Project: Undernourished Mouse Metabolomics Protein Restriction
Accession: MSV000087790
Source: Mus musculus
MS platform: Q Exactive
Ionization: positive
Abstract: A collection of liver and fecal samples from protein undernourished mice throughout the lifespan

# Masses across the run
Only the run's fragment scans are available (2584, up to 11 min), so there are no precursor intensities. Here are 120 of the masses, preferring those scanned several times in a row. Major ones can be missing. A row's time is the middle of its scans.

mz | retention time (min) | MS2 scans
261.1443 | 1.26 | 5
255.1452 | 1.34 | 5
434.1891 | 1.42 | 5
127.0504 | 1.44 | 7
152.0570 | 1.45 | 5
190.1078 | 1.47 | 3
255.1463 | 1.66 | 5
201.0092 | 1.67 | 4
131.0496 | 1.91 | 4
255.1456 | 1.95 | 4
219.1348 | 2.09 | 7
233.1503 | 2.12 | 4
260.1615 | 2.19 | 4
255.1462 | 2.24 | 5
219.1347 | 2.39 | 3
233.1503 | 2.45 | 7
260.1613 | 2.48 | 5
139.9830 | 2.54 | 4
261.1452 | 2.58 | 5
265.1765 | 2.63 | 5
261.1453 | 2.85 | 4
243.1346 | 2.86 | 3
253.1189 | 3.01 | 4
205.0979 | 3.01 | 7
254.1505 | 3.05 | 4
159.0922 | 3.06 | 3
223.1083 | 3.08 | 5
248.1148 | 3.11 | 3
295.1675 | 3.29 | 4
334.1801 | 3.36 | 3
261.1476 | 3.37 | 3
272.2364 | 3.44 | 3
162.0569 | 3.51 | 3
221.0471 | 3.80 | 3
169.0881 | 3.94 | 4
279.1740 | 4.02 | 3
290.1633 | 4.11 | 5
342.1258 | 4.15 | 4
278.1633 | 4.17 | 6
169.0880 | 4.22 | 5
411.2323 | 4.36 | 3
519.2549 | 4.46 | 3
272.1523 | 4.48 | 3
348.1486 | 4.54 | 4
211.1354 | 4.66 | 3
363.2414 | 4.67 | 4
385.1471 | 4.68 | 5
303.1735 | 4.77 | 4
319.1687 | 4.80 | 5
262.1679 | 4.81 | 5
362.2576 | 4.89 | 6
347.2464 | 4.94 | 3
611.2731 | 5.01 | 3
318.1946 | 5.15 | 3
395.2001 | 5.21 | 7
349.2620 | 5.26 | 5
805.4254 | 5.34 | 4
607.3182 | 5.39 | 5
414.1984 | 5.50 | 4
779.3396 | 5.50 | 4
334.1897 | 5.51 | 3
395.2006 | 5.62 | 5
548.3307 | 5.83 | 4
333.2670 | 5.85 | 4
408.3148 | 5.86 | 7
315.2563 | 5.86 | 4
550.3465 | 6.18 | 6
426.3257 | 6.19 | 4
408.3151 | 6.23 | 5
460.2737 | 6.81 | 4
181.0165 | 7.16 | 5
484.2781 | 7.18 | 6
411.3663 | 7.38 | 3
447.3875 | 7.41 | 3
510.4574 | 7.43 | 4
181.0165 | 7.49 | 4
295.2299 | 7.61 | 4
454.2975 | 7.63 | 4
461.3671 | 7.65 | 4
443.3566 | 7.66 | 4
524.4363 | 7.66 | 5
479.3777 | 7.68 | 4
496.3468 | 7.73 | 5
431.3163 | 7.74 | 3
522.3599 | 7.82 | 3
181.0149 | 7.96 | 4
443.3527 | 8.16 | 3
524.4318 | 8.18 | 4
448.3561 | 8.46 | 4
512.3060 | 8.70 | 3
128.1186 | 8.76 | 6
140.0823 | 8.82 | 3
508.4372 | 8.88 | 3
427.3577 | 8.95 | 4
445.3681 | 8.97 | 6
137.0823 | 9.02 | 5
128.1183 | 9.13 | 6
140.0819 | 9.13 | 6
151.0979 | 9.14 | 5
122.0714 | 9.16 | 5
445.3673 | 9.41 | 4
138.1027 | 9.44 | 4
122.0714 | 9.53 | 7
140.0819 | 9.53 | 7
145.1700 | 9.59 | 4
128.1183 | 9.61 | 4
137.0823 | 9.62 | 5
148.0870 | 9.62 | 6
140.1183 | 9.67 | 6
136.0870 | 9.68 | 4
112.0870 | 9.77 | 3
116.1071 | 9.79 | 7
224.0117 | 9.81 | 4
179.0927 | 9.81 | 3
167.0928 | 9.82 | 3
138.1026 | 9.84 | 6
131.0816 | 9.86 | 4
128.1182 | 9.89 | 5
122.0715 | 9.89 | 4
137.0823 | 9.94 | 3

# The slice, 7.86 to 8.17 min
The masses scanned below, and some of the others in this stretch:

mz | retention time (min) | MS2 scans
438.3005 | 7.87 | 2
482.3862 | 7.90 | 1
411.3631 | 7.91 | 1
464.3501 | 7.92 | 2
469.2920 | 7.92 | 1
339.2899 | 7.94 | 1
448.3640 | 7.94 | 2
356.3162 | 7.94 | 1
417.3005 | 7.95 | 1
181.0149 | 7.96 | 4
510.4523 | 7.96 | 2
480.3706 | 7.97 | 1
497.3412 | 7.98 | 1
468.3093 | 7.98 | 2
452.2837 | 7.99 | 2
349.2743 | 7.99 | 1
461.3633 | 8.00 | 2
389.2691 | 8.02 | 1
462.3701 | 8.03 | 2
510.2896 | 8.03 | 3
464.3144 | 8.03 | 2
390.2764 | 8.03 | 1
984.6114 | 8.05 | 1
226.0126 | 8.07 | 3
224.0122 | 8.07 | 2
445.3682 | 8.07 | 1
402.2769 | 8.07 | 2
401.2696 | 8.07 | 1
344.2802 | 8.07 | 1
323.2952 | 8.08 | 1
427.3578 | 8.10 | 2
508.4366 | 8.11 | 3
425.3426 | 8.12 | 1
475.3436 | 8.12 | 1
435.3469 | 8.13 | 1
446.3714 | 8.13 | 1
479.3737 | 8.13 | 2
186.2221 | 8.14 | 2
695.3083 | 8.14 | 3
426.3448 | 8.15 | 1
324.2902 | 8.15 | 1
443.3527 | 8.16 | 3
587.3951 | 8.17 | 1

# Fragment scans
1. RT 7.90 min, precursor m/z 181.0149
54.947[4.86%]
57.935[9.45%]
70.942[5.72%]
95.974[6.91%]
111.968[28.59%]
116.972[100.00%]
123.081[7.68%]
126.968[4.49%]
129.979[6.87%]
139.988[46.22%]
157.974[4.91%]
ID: Reads as inorganic or metal-containing ion.

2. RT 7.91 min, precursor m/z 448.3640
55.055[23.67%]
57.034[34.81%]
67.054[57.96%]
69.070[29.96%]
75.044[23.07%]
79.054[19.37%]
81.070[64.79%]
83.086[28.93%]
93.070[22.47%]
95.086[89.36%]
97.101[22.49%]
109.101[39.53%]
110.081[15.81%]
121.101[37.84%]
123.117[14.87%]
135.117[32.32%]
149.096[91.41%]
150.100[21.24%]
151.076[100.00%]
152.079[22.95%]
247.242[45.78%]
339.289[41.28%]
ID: [M+NH4]+ of C24H46O6; a weak lead is Diglyceryl monooleate, CCCCCCCCC=CCCCCCCCC(=O)OCC(O)COCC(O)CO or something close to it. Likely class: Glycerolipids.
Annotated peaks:
339.289 C21H39O3+
151.076 C9H11O2+
149.096 C10H13O+
135.117 C10H15+
123.117 C9H15+
121.101 C9H13+
109.101 C8H13+
97.101 C7H13+
95.086 C7H11+
93.070 C7H9+
83.086 C6H11+
81.070 C6H9+
79.054 C6H7+
75.044 C3H7O2+
69.070 C5H9+
67.054 C5H7+
57.034 C3H5O+
55.055 C4H7+
Possible structures for C24H46O6 [M+NH4]+ (probability):
28% Diglyceryl monooleate, CCCCCCCCC=CCCCCCCCC(=O)OCC(O)COCC(O)CO
9% [2-(2,3-dihydroxypropoxy)-3-hydroxypropyl] octadec-9-enoate, CCCCCCCCC=CCCCCCCCC(=O)OCC(CO)OCC(O)CO
6% CCCCCCCCC=CCCCCCCCC(=O)OC(CO)COCC(O)CO
57% none of these

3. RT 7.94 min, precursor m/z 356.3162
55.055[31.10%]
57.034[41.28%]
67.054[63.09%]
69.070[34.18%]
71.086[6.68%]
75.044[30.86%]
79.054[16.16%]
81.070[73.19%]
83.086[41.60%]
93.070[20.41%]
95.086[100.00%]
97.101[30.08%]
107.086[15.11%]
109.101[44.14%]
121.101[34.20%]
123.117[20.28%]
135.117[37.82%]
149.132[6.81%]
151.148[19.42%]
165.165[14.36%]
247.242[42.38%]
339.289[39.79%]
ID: Likely formula C21H38O3 ([M+NH4]+, ion C21H42NO3+). A better scan would help confirm this.
Annotated peaks:
339.289 C21H39O3+ (loss of NH3)
247.242 C18H31+
165.165 C12H21+
151.148 C11H19+
149.132 C11H17+
135.117 C10H15+
123.117 C9H15+
121.101 C9H13+
109.101 C8H13+
107.086 C8H11+
97.101 C7H13+
95.086 C7H11+
93.070 C7H9+
83.086 C6H11+
81.070 C6H9+
79.054 C6H7+
75.044 C3H7O2+
71.086 C5H11+
69.070 C5H9+
67.054 C5H7+
57.034 C3H5O+
55.055 C4H7+

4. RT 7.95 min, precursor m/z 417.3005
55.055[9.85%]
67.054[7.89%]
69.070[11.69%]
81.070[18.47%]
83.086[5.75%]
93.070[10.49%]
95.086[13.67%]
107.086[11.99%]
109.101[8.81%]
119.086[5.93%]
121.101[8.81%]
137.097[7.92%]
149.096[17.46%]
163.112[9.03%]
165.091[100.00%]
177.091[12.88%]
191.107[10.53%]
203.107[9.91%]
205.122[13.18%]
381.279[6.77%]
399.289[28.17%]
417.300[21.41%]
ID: Composition C26H41O4+; not identified further. A better scan would help confirm this.
Annotated peaks:
417.300 C26H41O4+ precursor
399.289 C26H39O3+ (loss of H2O)
381.279 C26H37O2+ (loss of 2 H2O)
205.122 C13H17O2+
203.107 C13H15O2+
191.107 C12H15O2+
177.091 C11H13O2+
165.091 C10H13O2+
163.112 C11H15O+
149.096 C10H13O+
137.097 C9H13O+
121.101 C9H13+
119.086 C9H11+
109.101 C8H13+
107.086 C8H11+
95.086 C7H11+
93.070 C7H9+
83.086 C6H11+
81.070 C6H9+
69.070 C5H9+
67.054 C5H7+
55.055 C4H7+

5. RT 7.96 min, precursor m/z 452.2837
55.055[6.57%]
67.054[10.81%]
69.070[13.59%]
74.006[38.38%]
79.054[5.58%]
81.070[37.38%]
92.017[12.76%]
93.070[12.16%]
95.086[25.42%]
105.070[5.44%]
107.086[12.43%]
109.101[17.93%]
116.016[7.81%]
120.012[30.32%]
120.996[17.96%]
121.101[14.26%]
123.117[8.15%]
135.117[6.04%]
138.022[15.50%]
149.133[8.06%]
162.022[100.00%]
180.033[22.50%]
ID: Tentatively CC(=O)NC(CS(=O)CC=C(C)CCC=C(C)CCC=C(C)CCC=C(C)C)C(=O)O (C25H41NO4S, [M+H]+).
Annotated peaks:
180.033 C5H10NO4S+
162.022 C5H8NO3S+
149.133 C11H17+
138.022 C3H8NO3S+
135.117 C10H15+
123.117 C9H15+
121.101 C9H13+
120.996 C3H5O3S+
120.012 C3H6NO2S+
116.016 C4H6NOS+
109.101 C8H13+
107.086 C8H11+
105.070 C8H9+
95.086 C7H11+
93.070 C7H9+
92.017 C2H6NOS+
81.070 C6H9+
79.054 C6H7+
74.006 C2H4NS+
69.070 C5H9+
67.054 C5H7+
55.055 C4H7+
Possible structures for C25H41NO4S [M+H]+ (probability):
53% CC(=O)NC(CS(=O)CC=C(C)CCC=C(C)CCC=C(C)CCC=C(C)C)C(=O)O
47% none of these

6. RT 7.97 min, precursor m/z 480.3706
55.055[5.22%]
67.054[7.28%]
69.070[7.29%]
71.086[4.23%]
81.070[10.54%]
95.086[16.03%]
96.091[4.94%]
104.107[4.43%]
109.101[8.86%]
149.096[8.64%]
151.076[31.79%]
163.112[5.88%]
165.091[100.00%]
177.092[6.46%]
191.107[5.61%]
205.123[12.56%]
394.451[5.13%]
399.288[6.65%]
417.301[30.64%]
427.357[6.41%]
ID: Ion formula probably C28H50NO5+.
Annotated peaks:
417.301 C26H41O4+
399.288 C26H39O3+
205.123 C13H17O2+
191.107 C12H15O2+
177.092 C11H13O2+
165.091 C10H13O2+
163.112 C11H15O+
151.076 C9H11O2+
149.096 C10H13O+
109.101 C8H13+
95.086 C7H11+
81.070 C6H9+
71.086 C5H11+
69.070 C5H9+
67.054 C5H7+
55.055 C4H7+

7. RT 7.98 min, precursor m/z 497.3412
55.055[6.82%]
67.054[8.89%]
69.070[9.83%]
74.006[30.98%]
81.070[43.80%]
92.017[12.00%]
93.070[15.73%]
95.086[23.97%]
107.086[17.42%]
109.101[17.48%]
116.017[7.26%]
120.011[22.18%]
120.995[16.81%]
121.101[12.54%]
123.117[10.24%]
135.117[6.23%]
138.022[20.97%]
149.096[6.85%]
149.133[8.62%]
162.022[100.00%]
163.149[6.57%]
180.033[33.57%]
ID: Fragments with one fitting formula: 69.070 C5H9+, 55.055 C4H7+. Tentative formulas, best first: C27H49N2O4S+ 0.36.

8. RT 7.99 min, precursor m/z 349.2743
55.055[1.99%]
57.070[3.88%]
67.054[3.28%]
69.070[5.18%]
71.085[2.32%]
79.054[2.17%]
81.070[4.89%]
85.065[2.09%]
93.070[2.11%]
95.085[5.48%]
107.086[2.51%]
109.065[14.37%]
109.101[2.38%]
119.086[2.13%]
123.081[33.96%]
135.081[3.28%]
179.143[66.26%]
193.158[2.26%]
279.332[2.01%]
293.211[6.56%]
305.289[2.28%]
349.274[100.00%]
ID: [M+H]+ of C22H36O3; a weak lead is 12,15-Epoxy-13,14-dimethyleicosa-10,12,14-trienoic acid, CCCCCc1oc(C=CCCCCCCCCC(=O)O)c(C)c1C or something close to it. Likely class: Fatty Acyls.
Annotated peaks:
349.274 C22H37O3+ precursor
293.211 C18H29O3+ (loss of C4H8)
179.143 C12H19O+
135.081 C9H11O+
123.081 C8H11O+
109.065 C7H9O+
95.085 C7H11+
81.070 C6H9+
69.070 C5H9+
67.054 C5H7+
57.070 C4H9+

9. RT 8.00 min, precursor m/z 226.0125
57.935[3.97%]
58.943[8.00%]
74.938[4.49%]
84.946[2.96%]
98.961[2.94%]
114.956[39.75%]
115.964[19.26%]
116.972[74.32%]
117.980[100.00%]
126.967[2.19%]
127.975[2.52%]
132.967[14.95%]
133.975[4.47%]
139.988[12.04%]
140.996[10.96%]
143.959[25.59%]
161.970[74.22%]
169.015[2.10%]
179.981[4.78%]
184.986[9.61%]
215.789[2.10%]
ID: Reads as inorganic or metal-containing ion.

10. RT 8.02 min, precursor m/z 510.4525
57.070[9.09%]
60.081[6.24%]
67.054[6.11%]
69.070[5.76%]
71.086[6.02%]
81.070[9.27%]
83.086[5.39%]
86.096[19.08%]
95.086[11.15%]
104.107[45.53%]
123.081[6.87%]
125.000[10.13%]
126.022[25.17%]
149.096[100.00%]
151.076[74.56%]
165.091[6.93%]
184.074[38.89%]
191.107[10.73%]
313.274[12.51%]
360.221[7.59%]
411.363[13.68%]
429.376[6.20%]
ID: Fragments with one fitting formula: 104.107 C5H14NO+, 86.096 C5H12N+, 83.086 C6H11+, 71.086 C5H11+, 69.070 C5H9+, 60.081 C3H10N+, 57.070 C4H9+. Often a marker: 104.107 (choline); isomers are possible. Tentative formulas, best first: C31H60NO4+ 0.38.

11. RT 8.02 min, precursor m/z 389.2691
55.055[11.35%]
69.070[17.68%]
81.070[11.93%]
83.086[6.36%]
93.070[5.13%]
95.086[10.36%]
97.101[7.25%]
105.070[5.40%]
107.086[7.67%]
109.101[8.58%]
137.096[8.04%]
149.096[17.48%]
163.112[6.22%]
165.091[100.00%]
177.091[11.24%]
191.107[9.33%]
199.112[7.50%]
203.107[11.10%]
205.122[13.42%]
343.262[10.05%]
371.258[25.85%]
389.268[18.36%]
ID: Likely formula C24H36O4 ([M+H]+, ion C24H37O4+). Likely class: Prenol lipids.
Annotated peaks:
389.268 C24H37O4+ precursor
371.258 C24H35O3+ (loss of H2O)
343.262 C23H35O2+ (loss of CH2O2)
205.122 C13H17O2+
203.107 C13H15O2+
199.112 C14H15O+
191.107 C12H15O2+
177.091 C11H13O2+
165.091 C10H13O2+
163.112 C11H15O+
149.096 C10H13O+
137.096 C9H13O+
109.101 C8H13+
107.086 C8H11+
105.070 C8H9+
97.101 C7H13+
95.086 C7H11+
93.070 C7H9+
83.086 C6H11+
81.070 C6H9+
69.070 C5H9+
55.055 C4H7+
Possible structures for C24H36O4 [M+H]+ (probability):
15% CC(=CCCC(C)CCCC1(C)CCc2c(C)c(O)c(C)c(C)c2O1)C(=O)O (in silico)
85% none of these

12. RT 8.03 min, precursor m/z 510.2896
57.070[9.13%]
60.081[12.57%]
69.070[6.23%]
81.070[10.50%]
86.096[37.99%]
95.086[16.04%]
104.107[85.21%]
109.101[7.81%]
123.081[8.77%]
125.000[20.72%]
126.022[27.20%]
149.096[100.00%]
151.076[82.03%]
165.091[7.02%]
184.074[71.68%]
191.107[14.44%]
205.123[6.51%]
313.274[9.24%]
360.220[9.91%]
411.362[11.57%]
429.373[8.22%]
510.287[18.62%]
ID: Fragments with one fitting formula: 104.107 C5H14NO+, 86.096 C5H12N+, 69.070 C5H9+, 60.081 C3H10N+, 57.070 C4H9+. Often a marker: 104.107 (choline); isomers are possible. Tentative formulas, best first: C23H45NO9P+ 0.19.

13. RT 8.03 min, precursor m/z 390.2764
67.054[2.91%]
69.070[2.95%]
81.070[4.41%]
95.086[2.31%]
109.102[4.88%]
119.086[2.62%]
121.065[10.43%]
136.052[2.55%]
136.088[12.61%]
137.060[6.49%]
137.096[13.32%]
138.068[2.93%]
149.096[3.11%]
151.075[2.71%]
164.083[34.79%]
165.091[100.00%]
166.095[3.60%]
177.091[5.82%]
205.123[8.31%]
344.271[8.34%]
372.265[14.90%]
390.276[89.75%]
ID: Ion formula probably C24H37O4+. The selected precursor is its M+1 isotope peak.

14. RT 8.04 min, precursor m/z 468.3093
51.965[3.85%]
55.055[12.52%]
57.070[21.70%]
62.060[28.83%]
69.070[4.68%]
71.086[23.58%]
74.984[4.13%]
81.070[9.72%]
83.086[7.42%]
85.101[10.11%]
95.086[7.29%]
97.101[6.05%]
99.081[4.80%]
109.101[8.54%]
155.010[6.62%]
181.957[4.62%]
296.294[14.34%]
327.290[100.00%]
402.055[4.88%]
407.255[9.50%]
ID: [M+H]+ of LPE 17:0, C22H46NO7P (rule-based lipid annotation).
Annotated peaks:
407.255 C20H40O6P+ (loss of C2H7NO)
327.290 C20H39O3+
296.294 C19H38NO+
155.010 C3H8O5P+
109.101 C8H13+
99.081 C6H11O+
97.101 C7H13+
95.086 C7H11+
85.101 C6H13+
83.086 C6H11+
81.070 C6H9+
71.086 C5H11+
69.070 C5H9+
62.060 C2H8NO+
57.070 C4H9+
55.055 C4H7+

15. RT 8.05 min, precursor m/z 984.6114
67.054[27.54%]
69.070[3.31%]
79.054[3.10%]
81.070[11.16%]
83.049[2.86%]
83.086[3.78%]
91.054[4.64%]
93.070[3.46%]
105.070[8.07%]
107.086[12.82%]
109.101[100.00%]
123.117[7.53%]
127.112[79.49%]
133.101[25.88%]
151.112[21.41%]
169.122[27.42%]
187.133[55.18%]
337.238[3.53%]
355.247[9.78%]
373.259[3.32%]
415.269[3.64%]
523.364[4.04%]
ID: Likely formula C48H86O19 ([M+NH4]+, ion C48H90NO19+). Likely class: Fatty Acyls.
Annotated peaks:
355.247 C20H35O5+
187.133 C10H19O3+
169.122 C10H17O2+
151.112 C10H15O+
133.101 C10H13+
127.112 C8H15O+
123.117 C9H15+
109.101 C8H13+
107.086 C8H11+
105.070 C8H9+
91.054 C7H7+
81.070 C6H9+
67.054 C5H7+
Possible structures for C48H86O19 [M+NH4]+ (probability):
17% Halymecin B, CCCCCC(O)CC(CC(=O)OC(CCCCC)CC(O)CC(=O)OC(CCCCC)CC(CC(=O)OC(CCCCC)CC(O)CC(=O)O)OC(C)=O)OC1OC(CO)C(O)C(O)C1O
5% CCCCCC(CC(CC(=O)OC(CCCCC)CC(O)CC(=O)OC(CCCCC)CC(O)CC(=O)OC(CCCCC)CC(O)CC(=O)O)OC1OC(CO)C(O)C(O)C1O)OC(C)=O (in silico)
78% none of these

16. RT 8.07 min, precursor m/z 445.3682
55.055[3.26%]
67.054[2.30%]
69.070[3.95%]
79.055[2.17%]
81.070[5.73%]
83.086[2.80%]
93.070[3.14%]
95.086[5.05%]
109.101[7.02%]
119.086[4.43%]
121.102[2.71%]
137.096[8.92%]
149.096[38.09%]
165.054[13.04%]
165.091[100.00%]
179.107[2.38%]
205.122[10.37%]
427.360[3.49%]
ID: Likely formula C29H48O3 ([M+H]+, ion C29H49O3+). Likely class: Prenol lipids.
Annotated peaks:
205.122 C13H17O2+
165.091 C10H13O2+
165.054 C9H9O3+
149.096 C10H13O+
137.096 C9H13O+
119.086 C9H11+
109.101 C8H13+
95.086 C7H11+
81.070 C6H9+
Possible structures for C29H48O3 [M+H]+ (probability):
6% Cc1c(C)c2c(c(C)c1O)CC(=O)C(C)(CCCC(C)CCCC(C)CCCC(C)C)O2
3% Cc1c(C)c2c(c(C)c1O)CCC(C)(CCCC(C)CCCC(C)CCCC(C)C=O)O2 (in silico)
3% Cc1c(C)c2c(c(C)c1O)CCC(C)(C(=O)CCC(C)CCCC(C)CCCC(C)C)O2 (in silico)
88% none of these

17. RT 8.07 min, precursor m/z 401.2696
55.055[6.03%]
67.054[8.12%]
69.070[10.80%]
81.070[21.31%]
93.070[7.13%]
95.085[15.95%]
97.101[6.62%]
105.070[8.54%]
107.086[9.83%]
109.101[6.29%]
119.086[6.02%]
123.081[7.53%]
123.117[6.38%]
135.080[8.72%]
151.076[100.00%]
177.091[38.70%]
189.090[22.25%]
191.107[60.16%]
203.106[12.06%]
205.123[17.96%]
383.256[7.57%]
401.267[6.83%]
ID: Tentatively 11'-carboxy-gamma-tocotrienol, CC(=CCCC1(C)CCc2cc(O)c(C)c(C)c2O1)CCC=C(C)CCC(=O)O (C25H36O4, [M+H]+). Likely class: Prenol lipids.
Annotated peaks:
401.267 C25H37O4+ precursor
383.256 C25H35O3+ (loss of H2O)
205.123 C13H17O2+
203.106 C13H15O2+
191.107 C12H15O2+
189.090 C12H13O2+
177.091 C11H13O2+
151.076 C9H11O2+
135.080 C9H11O+
123.117 C9H15+
123.081 C8H11O+
119.086 C9H11+
109.101 C8H13+
107.086 C8H11+
105.070 C8H9+
97.101 C7H13+
95.085 C7H11+
93.070 C7H9+
81.070 C6H9+
69.070 C5H9+
67.054 C5H7+
55.055 C4H7+
Possible structures for C25H36O4 [M+H]+ (probability):
55% 11'-carboxy-gamma-tocotrienol, CC(=CCCC1(C)CCc2cc(O)c(C)c(C)c2O1)CCC=C(C)CCC(=O)O
45% none of these

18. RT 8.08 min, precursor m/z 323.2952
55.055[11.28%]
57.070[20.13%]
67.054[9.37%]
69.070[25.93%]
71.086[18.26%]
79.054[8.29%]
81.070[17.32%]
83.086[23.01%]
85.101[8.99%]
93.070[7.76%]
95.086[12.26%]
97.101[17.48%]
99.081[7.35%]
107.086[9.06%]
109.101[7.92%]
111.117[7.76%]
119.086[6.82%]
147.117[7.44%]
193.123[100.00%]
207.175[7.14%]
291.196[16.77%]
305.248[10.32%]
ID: Ion formula probably C21H39O2+.
Annotated peaks:
207.175 C14H23O+
147.117 C11H15+
119.086 C9H11+
111.117 C8H15+
109.101 C8H13+
107.086 C8H11+
99.081 C6H11O+
97.101 C7H13+
95.086 C7H11+
93.070 C7H9+
85.101 C6H13+
83.086 C6H11+
81.070 C6H9+
79.054 C6H7+
71.086 C5H11+
69.070 C5H9+
67.054 C5H7+
57.070 C4H9+
55.055 C4H7+

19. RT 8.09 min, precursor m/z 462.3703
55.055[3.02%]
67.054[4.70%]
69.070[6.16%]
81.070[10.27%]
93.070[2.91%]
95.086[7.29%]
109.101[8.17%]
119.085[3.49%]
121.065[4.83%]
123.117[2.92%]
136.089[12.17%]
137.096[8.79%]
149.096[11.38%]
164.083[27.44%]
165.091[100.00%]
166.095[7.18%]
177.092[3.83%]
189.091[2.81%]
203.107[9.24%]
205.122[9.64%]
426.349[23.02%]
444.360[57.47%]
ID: Precursor loses H2O to 444.360, 2 H2O to 426.349. Tentative formulas, best first: C27H48N3O3+ 0.66; C25H53NO4P+ 0.14. The first would be C27H47N3O3 as [M+H]+. Assuming C27H48N3O3+: peaks explained: 444.360 C27H46N3O2+, 426.349 C27H44N3O+, 205.122 C13H17O2+, 203.107 C13H15O2+, 165.091 C10H13O2+, 149.096 C10H13O+, 137.096 C9H13O+, 121.065 C8H9O+, 109.101 C8H13+, 95.086 C7H11+, 81.070 C6H9+, 69.070 C5H9+, 67.054 C5H7+.

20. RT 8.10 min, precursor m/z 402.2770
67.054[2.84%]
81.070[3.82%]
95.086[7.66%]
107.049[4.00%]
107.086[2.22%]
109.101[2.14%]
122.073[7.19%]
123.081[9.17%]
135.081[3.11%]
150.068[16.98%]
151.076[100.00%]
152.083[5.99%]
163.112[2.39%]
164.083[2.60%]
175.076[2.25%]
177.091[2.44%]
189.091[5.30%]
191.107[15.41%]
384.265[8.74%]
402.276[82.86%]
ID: Ion formula probably C25H37O4+. The selected precursor is its M+1 isotope peak.

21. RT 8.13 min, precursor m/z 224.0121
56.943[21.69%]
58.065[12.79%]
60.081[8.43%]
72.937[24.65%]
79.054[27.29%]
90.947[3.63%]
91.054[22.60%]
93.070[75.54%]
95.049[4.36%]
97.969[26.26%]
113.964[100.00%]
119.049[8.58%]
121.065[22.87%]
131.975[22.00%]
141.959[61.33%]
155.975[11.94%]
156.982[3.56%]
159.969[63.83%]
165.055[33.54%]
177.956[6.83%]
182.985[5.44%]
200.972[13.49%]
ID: Reads as inorganic or metal-containing ion.

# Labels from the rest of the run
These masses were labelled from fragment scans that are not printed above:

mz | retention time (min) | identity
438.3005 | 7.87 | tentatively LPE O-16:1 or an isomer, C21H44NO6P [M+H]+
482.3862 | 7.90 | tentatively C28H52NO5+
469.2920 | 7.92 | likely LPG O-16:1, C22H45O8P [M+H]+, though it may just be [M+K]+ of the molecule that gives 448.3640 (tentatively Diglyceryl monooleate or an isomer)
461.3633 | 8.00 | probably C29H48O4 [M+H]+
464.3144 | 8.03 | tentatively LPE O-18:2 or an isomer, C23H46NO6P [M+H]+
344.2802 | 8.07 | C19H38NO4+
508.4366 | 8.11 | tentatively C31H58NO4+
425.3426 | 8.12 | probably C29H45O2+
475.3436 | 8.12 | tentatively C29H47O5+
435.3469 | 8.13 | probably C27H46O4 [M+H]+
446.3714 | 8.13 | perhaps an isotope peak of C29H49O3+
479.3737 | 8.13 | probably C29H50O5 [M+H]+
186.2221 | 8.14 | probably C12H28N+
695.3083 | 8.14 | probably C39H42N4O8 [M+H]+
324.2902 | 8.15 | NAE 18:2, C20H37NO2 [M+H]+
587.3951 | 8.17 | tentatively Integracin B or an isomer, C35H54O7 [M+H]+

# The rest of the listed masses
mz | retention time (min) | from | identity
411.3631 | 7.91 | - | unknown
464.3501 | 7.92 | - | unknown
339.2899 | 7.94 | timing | probably [M+H]+ of the molecule that gives 356.3162 (C21H38O3)
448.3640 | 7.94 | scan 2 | tentatively Diglyceryl monooleate or an isomer, C24H46O6 [M+NH4]+
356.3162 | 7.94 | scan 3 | probably C21H38O3 [M+NH4]+
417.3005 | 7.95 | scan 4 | probably C26H41O4+
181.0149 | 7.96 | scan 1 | probably an inorganic or metal-containing ion
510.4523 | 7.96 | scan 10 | unknown
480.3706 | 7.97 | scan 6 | tentatively C28H50NO5+
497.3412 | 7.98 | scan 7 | unknown
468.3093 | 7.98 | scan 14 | LPE 17:0, C22H46NO7P [M+H]+
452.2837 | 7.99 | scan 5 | tentatively CC(=O)NC(CS(=O)CC=C(C)CCC=C(C)CCC=C(C)CCC=C(C)C)C(=O)O, C25H41NO4S [M+H]+
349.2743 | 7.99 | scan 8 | tentatively 12,15-Epoxy-13,14-dimethyleicosa-10,12,14-trienoic acid or an isomer, C22H36O3 [M+H]+
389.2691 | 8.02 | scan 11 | probably C24H36O4 [M+H]+
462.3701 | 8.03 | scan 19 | unknown
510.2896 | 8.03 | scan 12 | unknown
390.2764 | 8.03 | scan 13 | perhaps an isotope peak of C24H37O4+
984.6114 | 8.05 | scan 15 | probably C48H86O19 [M+NH4]+
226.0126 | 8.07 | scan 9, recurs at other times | probably an inorganic or metal-containing ion (perhaps background, or a peak's tail)
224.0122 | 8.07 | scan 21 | probably an inorganic or metal-containing ion
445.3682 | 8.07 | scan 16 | probably C29H48O3 [M+H]+
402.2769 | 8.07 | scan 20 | perhaps an isotope peak of C25H37O4+
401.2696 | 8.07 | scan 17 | tentatively 11'-carboxy-gamma-tocotrienol, C25H36O4 [M+H]+
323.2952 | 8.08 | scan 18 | tentatively C21H39O2+
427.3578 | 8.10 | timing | probably [M+H-H2O]+ of the molecule that gives 445.3682 (C29H48O3)
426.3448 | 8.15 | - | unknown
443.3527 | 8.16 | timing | probably [M+H-2H2O]+ of the molecule that gives 479.3737 (C29H50O5)

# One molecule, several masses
- At 7.94 min, 2 masses probably come from one molecule, C21H38O3: 356.3162 [M+NH4]+ and 339.2899 [M+H]+.
- At 8.07 min, 2 masses probably come from one molecule, C29H48O3: 445.3682 [M+H]+ and 427.3578 [M+H-H2O]+.
- At 8.13 min, 2 masses probably come from one molecule, C29H50O5: 479.3737 [M+H]+ and 443.3527 [M+H-2H2O]+.